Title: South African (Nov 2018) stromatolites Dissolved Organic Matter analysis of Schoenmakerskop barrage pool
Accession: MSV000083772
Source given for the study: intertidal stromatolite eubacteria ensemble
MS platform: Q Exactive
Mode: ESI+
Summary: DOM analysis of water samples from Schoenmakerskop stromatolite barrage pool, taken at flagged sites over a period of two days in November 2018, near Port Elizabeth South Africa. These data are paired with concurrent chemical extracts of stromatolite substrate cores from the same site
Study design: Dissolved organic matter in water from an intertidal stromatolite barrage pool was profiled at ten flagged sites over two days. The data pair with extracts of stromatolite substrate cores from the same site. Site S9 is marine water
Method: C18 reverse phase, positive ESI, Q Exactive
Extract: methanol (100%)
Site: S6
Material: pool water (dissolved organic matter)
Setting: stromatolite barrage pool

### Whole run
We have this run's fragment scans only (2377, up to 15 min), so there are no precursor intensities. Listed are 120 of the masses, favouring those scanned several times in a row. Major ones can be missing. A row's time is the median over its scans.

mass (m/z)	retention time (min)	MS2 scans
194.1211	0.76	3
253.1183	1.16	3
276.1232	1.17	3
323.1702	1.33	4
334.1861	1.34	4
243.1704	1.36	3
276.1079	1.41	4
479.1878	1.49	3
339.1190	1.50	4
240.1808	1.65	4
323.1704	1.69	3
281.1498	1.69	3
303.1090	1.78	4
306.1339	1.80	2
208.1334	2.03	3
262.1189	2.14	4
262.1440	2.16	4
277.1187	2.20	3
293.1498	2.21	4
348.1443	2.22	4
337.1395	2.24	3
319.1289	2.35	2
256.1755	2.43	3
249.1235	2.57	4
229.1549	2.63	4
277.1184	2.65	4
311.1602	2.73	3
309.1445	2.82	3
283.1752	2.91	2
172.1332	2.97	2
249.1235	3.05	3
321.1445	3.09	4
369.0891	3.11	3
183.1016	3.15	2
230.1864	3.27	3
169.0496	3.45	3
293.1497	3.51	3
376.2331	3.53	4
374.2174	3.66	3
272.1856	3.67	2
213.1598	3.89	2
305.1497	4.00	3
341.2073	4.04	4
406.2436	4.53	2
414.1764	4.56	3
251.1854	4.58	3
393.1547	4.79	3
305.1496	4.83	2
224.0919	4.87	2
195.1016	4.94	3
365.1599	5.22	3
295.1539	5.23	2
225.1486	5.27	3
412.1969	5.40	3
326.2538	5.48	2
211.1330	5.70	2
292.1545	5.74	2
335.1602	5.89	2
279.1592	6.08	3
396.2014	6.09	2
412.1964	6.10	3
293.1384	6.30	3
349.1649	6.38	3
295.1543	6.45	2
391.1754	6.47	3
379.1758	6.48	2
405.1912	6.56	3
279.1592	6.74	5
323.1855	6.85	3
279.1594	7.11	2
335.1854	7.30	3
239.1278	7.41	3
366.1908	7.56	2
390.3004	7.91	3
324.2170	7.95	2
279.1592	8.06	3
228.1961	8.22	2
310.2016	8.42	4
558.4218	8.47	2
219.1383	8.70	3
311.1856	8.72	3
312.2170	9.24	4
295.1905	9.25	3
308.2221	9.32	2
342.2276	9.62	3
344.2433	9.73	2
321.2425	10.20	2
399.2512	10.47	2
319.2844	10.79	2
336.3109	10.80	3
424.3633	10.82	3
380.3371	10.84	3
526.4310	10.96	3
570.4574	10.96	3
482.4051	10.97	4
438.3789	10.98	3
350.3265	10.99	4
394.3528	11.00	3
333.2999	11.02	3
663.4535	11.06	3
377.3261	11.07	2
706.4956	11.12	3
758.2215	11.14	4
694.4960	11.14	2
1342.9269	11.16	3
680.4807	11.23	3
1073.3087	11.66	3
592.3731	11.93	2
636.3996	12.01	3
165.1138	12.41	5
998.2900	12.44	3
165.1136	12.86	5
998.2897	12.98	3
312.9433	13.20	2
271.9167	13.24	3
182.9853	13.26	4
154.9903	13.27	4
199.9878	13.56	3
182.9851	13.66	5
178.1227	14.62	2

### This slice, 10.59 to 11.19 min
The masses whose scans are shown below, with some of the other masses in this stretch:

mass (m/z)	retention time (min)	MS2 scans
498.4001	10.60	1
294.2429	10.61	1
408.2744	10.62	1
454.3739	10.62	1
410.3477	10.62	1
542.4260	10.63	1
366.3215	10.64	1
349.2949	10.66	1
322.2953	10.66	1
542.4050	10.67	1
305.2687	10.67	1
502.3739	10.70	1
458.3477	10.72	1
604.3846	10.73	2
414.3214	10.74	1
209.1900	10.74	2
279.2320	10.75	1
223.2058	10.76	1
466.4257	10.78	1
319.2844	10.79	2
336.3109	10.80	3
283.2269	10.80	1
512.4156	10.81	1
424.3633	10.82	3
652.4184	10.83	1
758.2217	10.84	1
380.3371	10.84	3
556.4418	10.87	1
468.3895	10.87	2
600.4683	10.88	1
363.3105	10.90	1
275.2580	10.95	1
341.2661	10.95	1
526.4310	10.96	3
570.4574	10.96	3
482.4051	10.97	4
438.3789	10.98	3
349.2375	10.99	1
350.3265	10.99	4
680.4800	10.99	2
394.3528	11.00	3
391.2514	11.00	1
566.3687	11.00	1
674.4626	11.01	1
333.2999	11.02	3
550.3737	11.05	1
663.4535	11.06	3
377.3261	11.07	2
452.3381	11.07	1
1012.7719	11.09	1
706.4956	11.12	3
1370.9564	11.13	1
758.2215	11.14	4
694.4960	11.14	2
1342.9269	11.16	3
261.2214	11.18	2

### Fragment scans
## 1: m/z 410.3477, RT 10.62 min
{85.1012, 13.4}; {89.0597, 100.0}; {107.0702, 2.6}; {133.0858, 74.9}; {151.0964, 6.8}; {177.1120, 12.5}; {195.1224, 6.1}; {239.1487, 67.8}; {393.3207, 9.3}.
[M+NH4]+ of C21H44O6; a weak lead is 2-[2-[2-[2-(2-undecoxyethoxy)ethoxy]ethoxy]ethoxy]ethanol, CCCCCCCCCCCOCCOCCOCCOCCOCCO or something close to it. Confidence 0.66. Likely class: Organooxygen compounds.
Peak formulas, by exact mass: m/z 85.1012 C6H13+; m/z 151.0964 C6H15O4+; m/z 195.1224 C8H19O5+; m/z 239.1487 C10H23O6+ (loss of C11H25N); m/z 393.3207 C21H45O6+ (loss of NH3)

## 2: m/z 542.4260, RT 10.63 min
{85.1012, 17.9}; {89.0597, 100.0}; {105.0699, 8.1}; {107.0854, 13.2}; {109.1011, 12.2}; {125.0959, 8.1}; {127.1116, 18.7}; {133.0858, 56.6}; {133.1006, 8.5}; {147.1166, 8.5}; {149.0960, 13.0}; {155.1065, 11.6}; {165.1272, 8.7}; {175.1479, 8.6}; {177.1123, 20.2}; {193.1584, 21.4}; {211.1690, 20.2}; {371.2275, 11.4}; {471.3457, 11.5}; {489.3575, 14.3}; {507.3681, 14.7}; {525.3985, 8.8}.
Ion C27H60NO9+, likely [M+NH4]+ of C27H56O9; structure open. Confidence 0.92. Likely class: Organooxygen compounds. A better scan would help confirm this.
Chance of each structure for C27H56O9 [M+NH4]+: CCCCCCCCCCCOCCOCCOCCOCCOCCOCCOCCOCCO (0.16); CCCCCCCCCC(C)OCCOCCOCCOCCOCCOCCOCCOCCO (in silico) (0.09); CCCCCCCCC(CC)OCCOCCOCCOCCOCCOCCOCCOCCO (in silico) (0.04); something else (0.71)
Peak formulas, by exact mass: m/z 85.1012 C6H13+; m/z 89.0597 C4H9O2+; m/z 105.0699 C8H9+; m/z 107.0854 C8H11+; m/z 109.1011 C8H13+; m/z 125.0959 C8H13O+; m/z 127.1116 C8H15O+; m/z 147.1166 C11H15+; m/z 149.0960 C10H13O+; m/z 155.1065 C9H15O2+; m/z 165.1272 C11H17O+; m/z 175.1479 C13H19+; m/z 177.1123 C8H17O4+; m/z 193.1584 C13H21O+; m/z 211.1690 C13H23O2+; m/z 371.2275 C16H35O9+ (loss of C11H25N); m/z 525.3985 C27H57O9+ (loss of NH3)

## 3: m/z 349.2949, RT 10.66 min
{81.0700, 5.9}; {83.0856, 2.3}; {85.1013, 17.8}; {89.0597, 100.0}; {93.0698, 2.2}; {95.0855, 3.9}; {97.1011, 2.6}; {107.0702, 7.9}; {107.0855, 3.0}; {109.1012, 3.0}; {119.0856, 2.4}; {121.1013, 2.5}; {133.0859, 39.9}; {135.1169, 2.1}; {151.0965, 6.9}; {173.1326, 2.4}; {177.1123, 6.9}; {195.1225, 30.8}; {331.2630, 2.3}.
[M+H]+ of C19H40O5; a weak lead is 2-[2-[2-(2-undecoxyethoxy)ethoxy]ethoxy]ethanol, CCCCCCCCCCCOCCOCCOCCOCCO or something close to it. Confidence 0.55. Likely class: Organooxygen compounds.
Peak formulas, by exact mass: m/z 81.0700 C6H9+; m/z 85.1013 C6H13+; m/z 107.0702 C4H11O3+; m/z 151.0965 C6H15O4+ (loss of C13H26O); m/z 195.1225 C8H19O5+ (loss of C11H22)

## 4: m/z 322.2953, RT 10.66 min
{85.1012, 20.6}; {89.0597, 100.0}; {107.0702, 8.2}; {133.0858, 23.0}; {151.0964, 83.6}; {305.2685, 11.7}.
[M+NH4]+ of C17H36O4; a weak lead is 2-[2-(2-undecoxyethoxy)ethoxy]ethanol, CCCCCCCCCCCOCCOCCOCCO or something close to it. Confidence 0.69. Likely class: Organooxygen compounds.
Peak formulas, by exact mass: m/z 85.1012 C6H13+; m/z 107.0702 C4H11O3+; m/z 151.0964 C6H15O4+ (loss of C11H25N); m/z 305.2685 C17H37O4+ (loss of NH3)

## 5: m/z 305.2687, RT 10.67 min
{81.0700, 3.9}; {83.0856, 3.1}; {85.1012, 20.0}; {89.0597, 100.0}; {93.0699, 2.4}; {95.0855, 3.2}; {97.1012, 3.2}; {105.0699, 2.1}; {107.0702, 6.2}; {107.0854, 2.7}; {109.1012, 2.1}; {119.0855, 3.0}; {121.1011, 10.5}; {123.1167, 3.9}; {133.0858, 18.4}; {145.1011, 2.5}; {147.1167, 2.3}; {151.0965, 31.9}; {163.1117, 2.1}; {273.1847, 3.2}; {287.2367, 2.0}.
Comes out with scan 4, and together they fit one molecule, C17H36O4, as [M+NH4]+ there and [M+H]+ here. [M+H]+ of C17H36O4; a weak lead is 2-[2-(2-undecoxyethoxy)ethoxy]ethanol, CCCCCCCCCCCOCCOCCOCCO or something close to it. Confidence 0.70. Likely class: Organooxygen compounds.
Peak formulas, by exact mass: m/z 85.1012 C6H13+; m/z 107.0702 C4H11O3+ (loss of C13H26O); m/z 151.0965 C6H15O4+ (loss of C11H22)

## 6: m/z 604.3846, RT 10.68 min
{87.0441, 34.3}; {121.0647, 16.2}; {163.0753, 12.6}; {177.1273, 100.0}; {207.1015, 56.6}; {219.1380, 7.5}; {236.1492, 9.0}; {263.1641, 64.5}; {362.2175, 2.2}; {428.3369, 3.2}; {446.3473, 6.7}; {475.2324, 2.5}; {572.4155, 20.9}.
[M+NH4]+ of C34H50O8, probably Cc1cc(CCC(=O)OCCOCCOCCOC(=O)CCc2cc(C)c(O)c(C(C)(C)C)c2)cc(C(C)(C)C)c1O. Confidence 0.83. Likely class: Benzene and substituted derivatives.
Chance of each structure for C34H50O8 [M+NH4]+: Cc1cc(CCC(=O)OCCOCCOCCOC(=O)CCc2cc(C)c(O)c(C(C)(C)C)c2)cc(C(C)(C)C)c1O (0.83); something else (0.17)
Peak formulas, by exact mass: m/z 87.0441 C4H7O2+; m/z 121.0647 C8H9O+; m/z 163.0753 C10H11O2+; m/z 177.1273 C12H17O+ from *Cc1cc(C)c(O)c(C(C)(C)C)c1; m/z 207.1015 C12H15O3+; m/z 219.1380 C14H19O2+ from *C(=O)CCc1cc(C)c(O)c(C(C)(C)C)c1; m/z 236.1492 C10H22NO5+; m/z 263.1641 C16H23O3+ from *CCOC(=O)CCc1cc(C)c(O)c(C(C)(C)C)c1; m/z 446.3473 C24H48NO6+ (loss of C10H6O2)

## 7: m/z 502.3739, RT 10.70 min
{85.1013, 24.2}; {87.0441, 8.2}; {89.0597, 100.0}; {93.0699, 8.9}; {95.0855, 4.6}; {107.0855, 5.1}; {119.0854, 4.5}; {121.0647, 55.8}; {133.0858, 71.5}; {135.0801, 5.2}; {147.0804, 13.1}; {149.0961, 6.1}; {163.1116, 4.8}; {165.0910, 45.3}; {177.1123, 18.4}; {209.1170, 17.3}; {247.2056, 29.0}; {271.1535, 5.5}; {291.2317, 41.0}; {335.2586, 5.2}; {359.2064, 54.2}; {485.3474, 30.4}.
Ion C27H52NO7+, likely [M+NH4]+ of C27H48O7; structure open. Confidence 1.00. Likely class: Benzene and substituted derivatives.
Chance of each structure for C27H48O7 [M+NH4]+: CCCCCCC(C)(C)c1ccc(OCCOCCOCCOCCOCCOCCO)cc1 (0.21); CCCCCCCCCc1ccc(OCCOCCOCCOCCOCCOCCO)cc1 (0.14); something else (0.65)
Peak formulas, by exact mass: m/z 85.1013 C6H13+; m/z 87.0441 C4H7O2+; m/z 93.0699 C7H9+; m/z 95.0855 C7H11+; m/z 107.0855 C8H11+; m/z 119.0854 C9H11+; m/z 121.0647 C8H9O+; m/z 147.0804 C10H11O+; m/z 149.0961 C10H13O+; m/z 163.1116 C11H15O+; m/z 165.0910 C10H13O2+; m/z 209.1170 C12H17O3+; m/z 247.2056 C17H27O+; m/z 271.1535 C14H23O5+; m/z 359.2064 C18H31O7+ (loss of C9H21N); m/z 485.3474 C27H49O7+ (loss of NH3)

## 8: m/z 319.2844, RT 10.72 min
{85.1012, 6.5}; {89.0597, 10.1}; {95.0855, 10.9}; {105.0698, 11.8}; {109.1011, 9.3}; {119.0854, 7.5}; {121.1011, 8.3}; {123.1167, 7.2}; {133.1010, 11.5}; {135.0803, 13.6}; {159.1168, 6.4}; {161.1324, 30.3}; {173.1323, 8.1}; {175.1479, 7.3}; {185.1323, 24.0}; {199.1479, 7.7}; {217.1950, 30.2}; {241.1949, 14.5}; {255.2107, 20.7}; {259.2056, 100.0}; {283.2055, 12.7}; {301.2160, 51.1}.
Ion formula probably C18H39O4+. Some main peaks are unassigned, so the spectrum may be mixed.

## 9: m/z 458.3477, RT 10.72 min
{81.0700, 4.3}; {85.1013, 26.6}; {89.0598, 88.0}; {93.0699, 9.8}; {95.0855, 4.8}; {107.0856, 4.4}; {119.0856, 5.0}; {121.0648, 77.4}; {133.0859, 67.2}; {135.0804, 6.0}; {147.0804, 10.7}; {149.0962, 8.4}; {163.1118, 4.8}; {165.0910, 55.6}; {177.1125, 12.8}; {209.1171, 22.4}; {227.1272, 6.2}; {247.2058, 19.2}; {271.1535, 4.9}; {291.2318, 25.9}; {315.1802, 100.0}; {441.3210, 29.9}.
Ion C25H48NO6+, likely [M+NH4]+ of C25H44O6; structure open. Confidence 1.00. Likely class: Benzene and substituted derivatives.
Chance of each structure for C25H44O6 [M+NH4]+: CCCCCCC(C)(C)c1ccc(OCCOCCOCCOCCOCCO)cc1 (0.28); CCCCCCCCCc1ccc(OCCOCCOCCOCCOCCO)cc1 (0.14); something else (0.58)
Peak formulas, by exact mass: m/z 81.0700 C6H9+; m/z 85.1013 C6H13+; m/z 93.0699 C7H9+; m/z 95.0855 C7H11+; m/z 107.0856 C8H11+; m/z 119.0856 C9H11+; m/z 121.0648 C8H9O+; m/z 147.0804 C10H11O+; m/z 149.0962 C10H13O+; m/z 163.1118 C11H15O+; m/z 165.0910 C10H13O2+; m/z 209.1171 C12H17O3+; m/z 227.1272 C12H19O4+; m/z 247.2058 C17H27O+; m/z 271.1535 C14H23O5+ (loss of C11H25NO); m/z 315.1802 C16H27O6+ (loss of C9H21N); m/z 441.3210 C25H45O6+ (loss of NH3)

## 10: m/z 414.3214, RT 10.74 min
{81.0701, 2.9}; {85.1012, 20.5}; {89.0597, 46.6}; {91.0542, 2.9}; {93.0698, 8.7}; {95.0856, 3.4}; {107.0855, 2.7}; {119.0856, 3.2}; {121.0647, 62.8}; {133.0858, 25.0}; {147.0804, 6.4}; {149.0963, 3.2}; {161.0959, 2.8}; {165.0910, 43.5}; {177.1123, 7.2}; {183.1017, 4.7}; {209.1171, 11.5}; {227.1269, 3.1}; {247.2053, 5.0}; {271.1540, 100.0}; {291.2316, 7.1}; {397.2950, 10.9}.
Ion C23H44NO5+, likely [M+NH4]+ of C23H40O5; structure open. Confidence 1.00.
Peak formulas, by exact mass: m/z 85.1012 C6H13+; m/z 93.0698 C7H9+; m/z 121.0647 C8H9O+; m/z 147.0804 C10H11O+; m/z 165.0910 C10H13O2+; m/z 183.1017 C10H15O3+; m/z 209.1171 C12H17O3+; m/z 271.1540 C14H23O5+ (loss of C9H21N); m/z 397.2950 C23H41O5+ (loss of NH3)

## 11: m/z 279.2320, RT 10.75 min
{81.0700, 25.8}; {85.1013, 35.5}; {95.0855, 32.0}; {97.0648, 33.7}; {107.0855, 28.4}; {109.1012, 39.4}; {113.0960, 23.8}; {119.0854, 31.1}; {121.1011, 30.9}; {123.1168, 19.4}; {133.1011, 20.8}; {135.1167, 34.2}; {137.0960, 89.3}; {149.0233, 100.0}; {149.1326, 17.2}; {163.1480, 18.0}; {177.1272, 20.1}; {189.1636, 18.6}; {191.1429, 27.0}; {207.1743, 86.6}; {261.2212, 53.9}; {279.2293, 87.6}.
Mass differences fit H2O to 261.2212. Fragments with one fitting formula: 163.1480 C12H19+, 149.1326 C11H17+, 137.0960 C9H13O+, 135.1167 C10H15+, 123.1168 C9H15+, 119.0854 C9H11+, 113.0960 C7H13O+, 109.1012 C8H13+, 107.0855 C8H11+, 97.0648 C6H9O+, 95.0855 C7H11+, 85.1013 C6H13+, 81.0700 C6H9+.

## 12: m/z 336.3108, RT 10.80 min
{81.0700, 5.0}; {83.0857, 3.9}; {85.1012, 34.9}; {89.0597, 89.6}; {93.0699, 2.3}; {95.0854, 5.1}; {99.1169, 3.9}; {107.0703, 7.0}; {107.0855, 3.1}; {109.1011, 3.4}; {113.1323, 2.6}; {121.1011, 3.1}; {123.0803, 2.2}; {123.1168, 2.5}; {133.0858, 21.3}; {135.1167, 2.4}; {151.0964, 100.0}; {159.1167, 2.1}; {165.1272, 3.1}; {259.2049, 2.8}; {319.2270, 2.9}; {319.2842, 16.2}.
[M+NH4]+ of C18H38O4; probably Triethylene Glycol Monododecyl Ether, CCCCCCCCCCCCOCCOCCOCCO or a near isomer. Confidence 0.71. Likely class: Organooxygen compounds.
Peak formulas, by exact mass: m/z 81.0700 C6H9+; m/z 85.1012 C6H13+; m/z 95.0854 C7H11+; m/z 107.0703 C4H11O3+; m/z 151.0964 C6H15O4+ (loss of C12H27N); m/z 319.2842 C18H39O4+ (loss of NH3)

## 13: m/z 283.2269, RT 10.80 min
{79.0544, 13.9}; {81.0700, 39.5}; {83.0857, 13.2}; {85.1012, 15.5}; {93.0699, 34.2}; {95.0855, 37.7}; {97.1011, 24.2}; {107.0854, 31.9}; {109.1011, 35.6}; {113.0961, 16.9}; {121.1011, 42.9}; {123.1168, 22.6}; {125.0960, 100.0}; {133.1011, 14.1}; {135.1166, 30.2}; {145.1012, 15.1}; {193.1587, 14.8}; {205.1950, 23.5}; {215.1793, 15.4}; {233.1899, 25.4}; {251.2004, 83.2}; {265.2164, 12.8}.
Tentatively the lipid FA 16:2;O methyl ester (C17H30O3, [M+H]+). Confidence 0.83.
Peak formulas, by exact mass: m/z 79.0544 C6H7+; m/z 81.0700 C6H9+; m/z 83.0857 C6H11+; m/z 85.1012 C6H13+ (loss of C11H18O3); m/z 93.0699 C7H9+ (loss of C10H22O3); m/z 95.0855 C7H11+ (loss of C10H20O3); m/z 97.1011 C7H13+ (loss of C10H18O3); m/z 107.0854 C8H11+ (loss of C9H20O3); m/z 109.1011 C8H13+ (loss of C9H18O3); m/z 113.0961 C7H13O+ (loss of C10H18O2); m/z 123.1168 C9H15+ (loss of C8H16O3); m/z 125.0960 C8H13O+ (loss of C9H18O2); m/z 135.1166 C10H15+ (loss of C7H16O3); m/z 145.1012 C11H13+; m/z 193.1587 C13H21O+ (loss of C4H10O2); m/z 205.1950 C15H25+ (loss of C2H6O3); m/z 215.1793 C16H23+; m/z 233.1899 C16H25O+; m/z 251.2004 C16H27O2+ (loss of CH4O); m/z 265.2164 C17H29O2+ (loss of H2O)

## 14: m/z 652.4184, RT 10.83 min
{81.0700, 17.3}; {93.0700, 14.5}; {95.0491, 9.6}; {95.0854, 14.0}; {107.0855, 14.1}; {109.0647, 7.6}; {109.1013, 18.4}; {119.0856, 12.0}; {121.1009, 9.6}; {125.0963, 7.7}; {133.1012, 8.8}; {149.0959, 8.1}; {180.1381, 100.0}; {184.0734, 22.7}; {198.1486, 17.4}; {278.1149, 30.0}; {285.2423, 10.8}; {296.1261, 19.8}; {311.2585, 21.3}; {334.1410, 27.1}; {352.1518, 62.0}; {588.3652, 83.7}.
Ranked ion formulas (unconfirmed): C32H63NO10P+, score 0.82. If C32H63NO10P+: peaks explained: 588.3652 C30H55NO8P+, 352.1518 C14H27NO7P+, 334.1410 C14H25NO6P+, 311.2585 C19H35O3+, 296.1261 C11H23NO6P+, 285.2423 C17H33O3+, 278.1149 C11H21NO5P+, 198.1486 C11H20NO2+, 184.0734 C5H15NO4P+, 180.1381 C11H18NO+, 149.0959 C10H13O+, 125.0963 C8H13O+, 119.0856 C9H11+, 109.1013 C8H13+, 109.0647 C7H9O+, 107.0855 C8H11+, 95.0854 C7H11+, 95.0491 C6H7O+, 93.0700 C7H9+, 81.0700 C6H9+.

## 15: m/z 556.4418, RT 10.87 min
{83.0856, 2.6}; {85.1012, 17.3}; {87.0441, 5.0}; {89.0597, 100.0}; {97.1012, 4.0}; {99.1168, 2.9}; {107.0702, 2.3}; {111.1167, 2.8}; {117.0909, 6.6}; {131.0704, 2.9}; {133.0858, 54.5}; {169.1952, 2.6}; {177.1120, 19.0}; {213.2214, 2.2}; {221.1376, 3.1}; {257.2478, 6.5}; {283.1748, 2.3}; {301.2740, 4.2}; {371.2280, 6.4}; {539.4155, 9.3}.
[M+NH4]+ of C28H58O9; a weak lead is Octaethylene glycol monododecyl ether, CCCCCCCCCCCCOCCOCCOCCOCCOCCOCCOCCOCCO or something close to it. Confidence 0.53. Likely class: Organooxygen compounds.
Chance of each structure for C28H58O9 [M+NH4]+: Octaethylene glycol monododecyl ether, CCCCCCCCCCCCOCCOCCOCCOCCOCCOCCOCCOCCO (0.41); something else (0.59)
Peak formulas, by exact mass: m/z 85.1012 C6H13+; m/z 87.0441 C4H7O2+; m/z 89.0597 C4H9O2+; m/z 97.1012 C7H13+; m/z 117.0909 C6H13O2+; m/z 177.1120 C8H17O4+; m/z 257.2478 C16H33O2+; m/z 301.2740 C18H37O3+; m/z 371.2280 C16H35O9+ (loss of C12H27N); m/z 539.4155 C28H59O9+ (loss of NH3)

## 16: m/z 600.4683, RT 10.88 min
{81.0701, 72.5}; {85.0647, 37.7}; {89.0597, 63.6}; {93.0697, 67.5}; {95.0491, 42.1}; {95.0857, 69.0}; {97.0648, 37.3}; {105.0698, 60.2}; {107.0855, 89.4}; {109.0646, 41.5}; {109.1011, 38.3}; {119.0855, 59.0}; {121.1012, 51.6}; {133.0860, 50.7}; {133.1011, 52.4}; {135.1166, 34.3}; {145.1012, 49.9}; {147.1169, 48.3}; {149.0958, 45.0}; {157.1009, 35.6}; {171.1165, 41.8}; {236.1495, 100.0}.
Ion formula probably C30H66NO10+. A better scan would help confirm this. Confidence 0.79.
Peak formulas, by exact mass: m/z 81.0701 C6H9+; m/z 85.0647 C5H9O+; m/z 89.0597 C4H9O2+; m/z 93.0697 C7H9+; m/z 95.0491 C6H7O+; m/z 95.0857 C7H11+; m/z 97.0648 C6H9O+; m/z 105.0698 C8H9+; m/z 107.0855 C8H11+; m/z 109.0646 C7H9O+; m/z 109.1011 C8H13+; m/z 119.0855 C9H11+; m/z 135.1166 C10H15+; m/z 145.1012 C11H13+; m/z 147.1169 C11H15+; m/z 149.0958 C10H13O+; m/z 157.1009 C12H13+; m/z 171.1165 C13H15+; m/z 236.1495 C10H22NO5+

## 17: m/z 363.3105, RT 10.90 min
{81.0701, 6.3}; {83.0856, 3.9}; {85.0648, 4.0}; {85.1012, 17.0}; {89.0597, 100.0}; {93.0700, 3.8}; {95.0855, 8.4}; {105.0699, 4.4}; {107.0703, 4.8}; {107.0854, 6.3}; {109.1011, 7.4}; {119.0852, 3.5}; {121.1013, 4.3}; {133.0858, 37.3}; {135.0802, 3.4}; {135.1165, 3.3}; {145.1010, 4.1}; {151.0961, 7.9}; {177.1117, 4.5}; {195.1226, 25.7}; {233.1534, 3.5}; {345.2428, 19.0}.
[M+H]+ of C20H42O5; a weak lead is 3,6,9,12-Tetraoxatetracosan-1-ol, CCCCCCCCCCCCOCCOCCOCCOCCO or something close to it. Confidence 0.57. Likely class: Organooxygen compounds.
Chance of each structure for C20H42O5 [M+H]+: 3,6,9,12-Tetraoxatetracosan-1-ol, CCCCCCCCCCCCOCCOCCOCCOCCO (0.25); 2-[2-[2-[2-(3-methylundecoxy)ethoxy]ethoxy]ethoxy]ethanol, CCCCCCCCC(C)CCOCCOCCOCCOCCO (0.03); something else (0.72)
Peak formulas, by exact mass: m/z 81.0701 C6H9+; m/z 85.0648 C5H9O+; m/z 85.1012 C6H13+; m/z 95.0855 C7H11+; m/z 105.0699 C8H9+; m/z 107.0703 C4H11O3+; m/z 107.0854 C8H11+; m/z 109.1011 C8H13+; m/z 145.1010 C11H13+; m/z 151.0961 C6H15O4+; m/z 195.1226 C8H19O5+ (loss of C12H24)

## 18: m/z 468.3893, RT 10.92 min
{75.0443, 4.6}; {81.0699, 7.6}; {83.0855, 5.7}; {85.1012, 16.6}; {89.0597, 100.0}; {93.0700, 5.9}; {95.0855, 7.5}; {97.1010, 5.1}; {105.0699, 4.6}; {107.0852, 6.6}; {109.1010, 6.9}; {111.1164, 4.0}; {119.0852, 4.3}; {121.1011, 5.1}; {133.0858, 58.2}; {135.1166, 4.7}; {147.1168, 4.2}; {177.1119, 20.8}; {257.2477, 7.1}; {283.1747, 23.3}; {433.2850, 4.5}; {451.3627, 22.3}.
Ion C24H54NO7+, likely [M+NH4]+ of C24H50O7; structure open. Confidence 0.79. Likely class: Organooxygen compounds.
Chance of each structure for C24H50O7 [M+NH4]+: Hexaethylene glycol monododecyl ether, CCCCCCCCCCCCOCCOCCOCCOCCOCCOCCO (0.22); CCCCCCCCCCC(C)OCCOCCOCCOCCOCCOCCO (in silico) (0.05); something else (0.73)
Peak formulas, by exact mass: m/z 75.0443 C3H7O2+; m/z 81.0699 C6H9+; m/z 83.0855 C6H11+; m/z 85.1012 C6H13+; m/z 93.0700 C7H9+; m/z 95.0855 C7H11+; m/z 97.1010 C7H13+; m/z 105.0699 C8H9+; m/z 107.0852 C8H11+; m/z 109.1010 C8H13+; m/z 111.1164 C8H15+; m/z 119.0852 C9H11+; m/z 135.1166 C10H15+; m/z 147.1168 C11H15+; m/z 257.2477 C16H33O2+; m/z 283.1747 C12H27O7+ (loss of C12H27N); m/z 451.3627 C24H51O7+ (loss of NH3)

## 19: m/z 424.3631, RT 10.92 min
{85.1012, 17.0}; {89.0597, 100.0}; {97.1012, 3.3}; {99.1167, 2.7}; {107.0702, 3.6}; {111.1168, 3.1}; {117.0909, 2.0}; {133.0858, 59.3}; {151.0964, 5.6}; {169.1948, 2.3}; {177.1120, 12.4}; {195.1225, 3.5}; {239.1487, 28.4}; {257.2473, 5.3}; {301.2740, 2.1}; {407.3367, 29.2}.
[M+NH4]+ of C22H46O6; a weak lead is Laureth-5, CCCCCCCCCCCCOCCOCCOCCOCCOCCO or something close to it. Confidence 0.54. Likely class: Organooxygen compounds.
Peak formulas, by exact mass: m/z 85.1012 C6H13+; m/z 151.0964 C6H15O4+; m/z 239.1487 C10H23O6+ (loss of C12H27N); m/z 407.3367 C22H47O6+ (loss of NH3)

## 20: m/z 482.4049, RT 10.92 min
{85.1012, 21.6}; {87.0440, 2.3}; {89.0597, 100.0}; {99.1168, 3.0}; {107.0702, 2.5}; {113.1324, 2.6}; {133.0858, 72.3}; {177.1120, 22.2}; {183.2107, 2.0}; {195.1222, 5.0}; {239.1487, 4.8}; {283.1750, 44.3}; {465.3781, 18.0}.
Ion C25H56NO7+, likely [M+NH4]+ of C25H52O7; structure open. Confidence 0.87. Likely class: Organooxygen compounds.
Chance of each structure for C25H52O7 [M+NH4]+: CCCCCCCCCCCCCOCCOCCOCCOCCOCCOCCO (0.27); CCCCCCCCCCCC(C)OCCOCCOCCOCCOCCOCCO (in silico) (0.08); something else (0.65)
Peak formulas, by exact mass: m/z 85.1012 C6H13+; m/z 195.1222 C8H19O5+; m/z 239.1487 C10H23O6+; m/z 283.1750 C12H27O7+ (loss of C13H29N); m/z 465.3781 C25H53O7+ (loss of NH3)

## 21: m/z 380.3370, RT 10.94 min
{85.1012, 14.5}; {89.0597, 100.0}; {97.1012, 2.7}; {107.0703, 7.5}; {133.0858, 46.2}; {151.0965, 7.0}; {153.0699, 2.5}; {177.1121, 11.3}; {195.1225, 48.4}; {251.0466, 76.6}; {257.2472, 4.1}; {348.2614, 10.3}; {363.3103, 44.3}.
Comes out with scan 17, and together they fit one molecule, C20H42O5, as [M+H]+ there and [M+NH4]+ here. [M+NH4]+ of C20H42O5; probably 3,6,9,12-Tetraoxatetracosan-1-ol, CCCCCCCCCCCCOCCOCCOCCOCCO or a near isomer. Confidence 0.72. Likely class: Organooxygen compounds.
Peak formulas, by exact mass: m/z 85.1012 C6H13+; m/z 107.0703 C4H11O3+; m/z 151.0965 C6H15O4+; m/z 195.1225 C8H19O5+ (loss of C12H27N); m/z 363.3103 C20H43O5+ (loss of NH3)

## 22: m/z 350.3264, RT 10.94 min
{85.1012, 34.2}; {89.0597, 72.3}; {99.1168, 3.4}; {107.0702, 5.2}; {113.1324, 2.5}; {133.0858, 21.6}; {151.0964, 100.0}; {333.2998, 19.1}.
[M+NH4]+ of C19H40O4; a weak lead is 2-[2-(2-tridecoxyethoxy)ethoxy]ethanol, CCCCCCCCCCCCCOCCOCCOCCO or something close to it. Confidence 0.57. Likely class: Organooxygen compounds.
Peak formulas, by exact mass: m/z 85.1012 C6H13+; m/z 107.0702 C4H11O3+; m/z 151.0964 C6H15O4+ (loss of C13H29N); m/z 333.2998 C19H41O4+ (loss of NH3)

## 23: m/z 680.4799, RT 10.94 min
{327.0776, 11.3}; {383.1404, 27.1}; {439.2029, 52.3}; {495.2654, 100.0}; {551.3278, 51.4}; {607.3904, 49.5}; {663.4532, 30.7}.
[M+NH4]+ of C42H63O4P, probably Tris(2,4-di-tert-butylphenyl)phosphate, CC(C)(C)c1ccc(OP(=O)(Oc2ccc(C(C)(C)C)cc2C(C)(C)C)Oc2ccc(C(C)(C)C)cc2C(C)(C)C)c(C(C)(C)C)c1. Confidence 0.84. Likely class: Organic phosphoric acids and derivatives.
Chance of each structure for C42H63O4P [M+NH4]+: Tris(2,4-di-tert-butylphenyl)phosphate, CC(C)(C)c1ccc(OP(=O)(Oc2ccc(C(C)(C)C)cc2C(C)(C)C)Oc2ccc(C(C)(C)C)cc2C(C)(C)C)c(C(C)(C)C)c1 (0.84); something else (0.16)
Peak formulas, by exact mass: m/z 327.0776 C18H16O4P+; m/z 383.1404 C22H24O4P+; m/z 439.2029 C26H32O4P+; m/z 495.2654 C30H40O4P+ (loss of C12H27N); m/z 551.3278 C34H48O4P+ (loss of C8H19N); m/z 607.3904 C38H56O4P+ (loss of C4H11N); m/z 663.4532 C42H64O4P+ (loss of NH3)

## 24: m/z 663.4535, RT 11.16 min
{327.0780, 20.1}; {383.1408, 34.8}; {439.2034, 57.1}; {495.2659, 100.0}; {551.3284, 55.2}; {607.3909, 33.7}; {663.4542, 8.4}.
This mass peaks at the same time as that of scan 23, and the two masses fit one molecule, C42H63O4P, as [M+NH4]+ there and [M+H]+ here. [M+H]+ of Tris(2,4-di-tert-butylphenyl)phosphate (C42H63O4P); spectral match. CC(C)(C)c1ccc(OP(=O)(Oc2ccc(C(C)(C)C)cc2C(C)(C)C)Oc2ccc(C(C)(C)C)cc2C(C)(C)C)c(C(C)(C)C)c1 No standard was run, so an isomer is possible. Class: Organic phosphoric acids and derivatives.
Peak formulas, by exact mass: m/z 383.1408 C22H24O4P+; m/z 439.2034 C26H32O4P+; m/z 495.2659 C30H40O4P+ (loss of C12H24); m/z 551.3284 C34H48O4P+ (loss of C8H16); m/z 607.3909 C38H56O4P+ (loss of C4H8); m/z 663.4542 C42H64O4P+ (precursor)

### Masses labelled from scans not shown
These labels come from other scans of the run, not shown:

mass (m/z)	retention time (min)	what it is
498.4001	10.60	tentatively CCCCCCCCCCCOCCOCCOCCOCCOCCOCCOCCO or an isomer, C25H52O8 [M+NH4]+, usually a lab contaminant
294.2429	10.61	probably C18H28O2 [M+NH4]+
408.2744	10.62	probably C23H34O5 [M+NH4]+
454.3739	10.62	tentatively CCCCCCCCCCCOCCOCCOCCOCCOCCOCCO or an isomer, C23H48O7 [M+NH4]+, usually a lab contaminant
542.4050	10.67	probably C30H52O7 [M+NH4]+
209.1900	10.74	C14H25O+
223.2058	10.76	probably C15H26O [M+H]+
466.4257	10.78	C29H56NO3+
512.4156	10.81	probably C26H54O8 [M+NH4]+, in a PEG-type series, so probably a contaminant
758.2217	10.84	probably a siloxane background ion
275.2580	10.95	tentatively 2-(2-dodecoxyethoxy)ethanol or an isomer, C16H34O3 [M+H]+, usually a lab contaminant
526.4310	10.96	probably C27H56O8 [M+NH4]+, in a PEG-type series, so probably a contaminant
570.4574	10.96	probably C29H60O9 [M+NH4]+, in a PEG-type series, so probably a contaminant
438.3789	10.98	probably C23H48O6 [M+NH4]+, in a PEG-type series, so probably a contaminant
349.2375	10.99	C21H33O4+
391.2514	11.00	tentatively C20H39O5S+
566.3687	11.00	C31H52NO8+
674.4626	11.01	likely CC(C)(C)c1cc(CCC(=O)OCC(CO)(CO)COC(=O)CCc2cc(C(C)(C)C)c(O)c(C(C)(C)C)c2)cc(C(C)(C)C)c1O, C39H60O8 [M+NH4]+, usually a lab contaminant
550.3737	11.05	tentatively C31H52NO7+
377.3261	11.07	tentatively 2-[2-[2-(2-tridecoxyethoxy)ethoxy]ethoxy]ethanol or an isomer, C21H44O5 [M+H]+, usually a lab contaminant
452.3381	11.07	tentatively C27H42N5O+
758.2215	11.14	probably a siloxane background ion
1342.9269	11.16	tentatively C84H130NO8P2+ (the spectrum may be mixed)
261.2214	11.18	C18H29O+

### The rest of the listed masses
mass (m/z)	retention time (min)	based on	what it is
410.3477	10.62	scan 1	tentatively 2-[2-[2-[2-(2-undecoxyethoxy)ethoxy]ethoxy]ethoxy]ethanol or an isomer, C21H44O6 [M+NH4]+, usually a lab contaminant
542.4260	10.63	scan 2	probably C27H56O9 [M+NH4]+, in a PEG-type series, so probably a contaminant
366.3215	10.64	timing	probably [M+NH4]+ of the molecule that gives 349.2949 (C19H40O5), usually a lab contaminant
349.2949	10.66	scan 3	tentatively 2-[2-[2-(2-undecoxyethoxy)ethoxy]ethoxy]ethanol or an isomer, C19H40O5 [M+H]+, usually a lab contaminant
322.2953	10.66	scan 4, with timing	probably [M+NH4]+ of the molecule that gives 305.2687 (tentatively 2-[2-(2-undecoxyethoxy)ethoxy]ethanol or an isomer), usually a lab contaminant
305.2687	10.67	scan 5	tentatively 2-[2-(2-undecoxyethoxy)ethoxy]ethanol or an isomer, C17H36O4 [M+H]+, usually a lab contaminant
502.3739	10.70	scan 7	probably C27H48O7 [M+NH4]+
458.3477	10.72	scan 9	probably C25H44O6 [M+NH4]+
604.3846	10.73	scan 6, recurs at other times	likely Cc1cc(CCC(=O)OCCOCCOCCOC(=O)CCc2cc(C)c(O)c(C(C)(C)C)c2)cc(C(C)(C)C)c1O, C34H50O8 [M+NH4]+, usually a lab contaminant (perhaps background, or a peak's tail)
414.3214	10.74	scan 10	probably C23H40O5 [M+NH4]+
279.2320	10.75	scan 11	unlabelled
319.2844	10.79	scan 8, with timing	probably [M+H]+ of the molecule that gives 336.3109 (likely Triethylene Glycol Monododecyl Ether or an isomer), usually a lab contaminant
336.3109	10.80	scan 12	likely Triethylene Glycol Monododecyl Ether or an isomer, C18H38O4 [M+NH4]+, usually a lab contaminant
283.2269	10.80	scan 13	tentatively FA 16:2;O methyl ester, C17H30O3 [M+H]+
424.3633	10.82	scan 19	tentatively Laureth-5 or an isomer, C22H46O6 [M+NH4]+, usually a lab contaminant
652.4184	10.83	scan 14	unlabelled
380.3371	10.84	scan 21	likely 3,6,9,12-Tetraoxatetracosan-1-ol or an isomer, C20H42O5 [M+NH4]+, usually a lab contaminant
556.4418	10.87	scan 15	tentatively Octaethylene glycol monododecyl ether or an isomer, C28H58O9 [M+NH4]+, usually a lab contaminant
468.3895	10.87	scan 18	probably C24H50O7 [M+NH4]+, in a PEG-type series, so probably a contaminant
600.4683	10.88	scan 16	tentatively C30H66NO10+, in a PEG-type series, so probably a contaminant
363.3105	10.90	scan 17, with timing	probably [M+H]+ of the molecule that gives 380.3371 (likely 3,6,9,12-Tetraoxatetracosan-1-ol or an isomer), usually a lab contaminant
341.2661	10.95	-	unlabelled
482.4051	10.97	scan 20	probably C25H52O7 [M+NH4]+, in a PEG-type series, so probably a contaminant
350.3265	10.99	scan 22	tentatively 2-[2-(2-tridecoxyethoxy)ethoxy]ethanol or an isomer, C19H40O4 [M+NH4]+, usually a lab contaminant
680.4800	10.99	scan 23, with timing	probably [M+NH4]+ of the molecule that gives 663.4535 (putatively Tris(2,4-di-tert-butylphenyl)phosphate), usually a lab contaminant
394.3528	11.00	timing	probably [M+NH4]+ of the molecule that gives 377.3261 (C21H44O5), usually a lab contaminant
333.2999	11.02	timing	probably [M+H]+ of the molecule that gives 350.3265 (tentatively 2-[2-(2-tridecoxyethoxy)ethoxy]ethanol or an isomer), usually a lab contaminant
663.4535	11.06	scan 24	putatively Tris(2,4-di-tert-butylphenyl)phosphate, C42H63O4P [M+H]+, usually a lab contaminant
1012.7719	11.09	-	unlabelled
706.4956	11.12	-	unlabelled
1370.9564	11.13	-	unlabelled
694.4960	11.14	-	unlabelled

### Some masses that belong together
- At 10.66 min, 2 masses probably come from one molecule, tentatively 2-[2-[2-(2-undecoxyethoxy)ethoxy]ethoxy]ethanol or an isomer (C19H40O5), usually a lab contaminant: 349.2949 [M+H]+ and 366.3215 [M+NH4]+.
- At 10.67 min, 2 masses probably come from one molecule, tentatively 2-[2-(2-undecoxyethoxy)ethoxy]ethanol or an isomer (C17H36O4), usually a lab contaminant: 305.2687 [M+H]+ and 322.2953 [M+NH4]+.
- At 10.80 min, 2 masses probably come from one molecule, likely Triethylene Glycol Monododecyl Ether or an isomer (C18H38O4), usually a lab contaminant: 336.3109 [M+NH4]+ and 319.2844 [M+H]+.
- At 10.84 min, 2 masses probably come from one molecule, likely 3,6,9,12-Tetraoxatetracosan-1-ol or an isomer (C20H42O5), usually a lab contaminant: 380.3371 [M+NH4]+ and 363.3105 [M+H]+.
- At 10.99 min, 2 masses probably come from one molecule, tentatively 2-[2-(2-tridecoxyethoxy)ethoxy]ethanol or an isomer (C19H40O4), usually a lab contaminant: 350.3265 [M+NH4]+ and 333.2999 [M+H]+.
- At 11.06 min, 2 masses probably come from one molecule, putatively Tris(2,4-di-tert-butylphenyl)phosphate (C42H63O4P), usually a lab contaminant: 663.4535 [M+H]+ and 680.4800 [M+NH4]+.
- At 11.07 min, 2 masses probably come from one molecule, tentatively 2-[2-[2-(2-tridecoxyethoxy)ethoxy]ethoxy]ethanol or an isomer (C21H44O5), usually a lab contaminant: 377.3261 [M+H]+ and 394.3528 [M+NH4]+.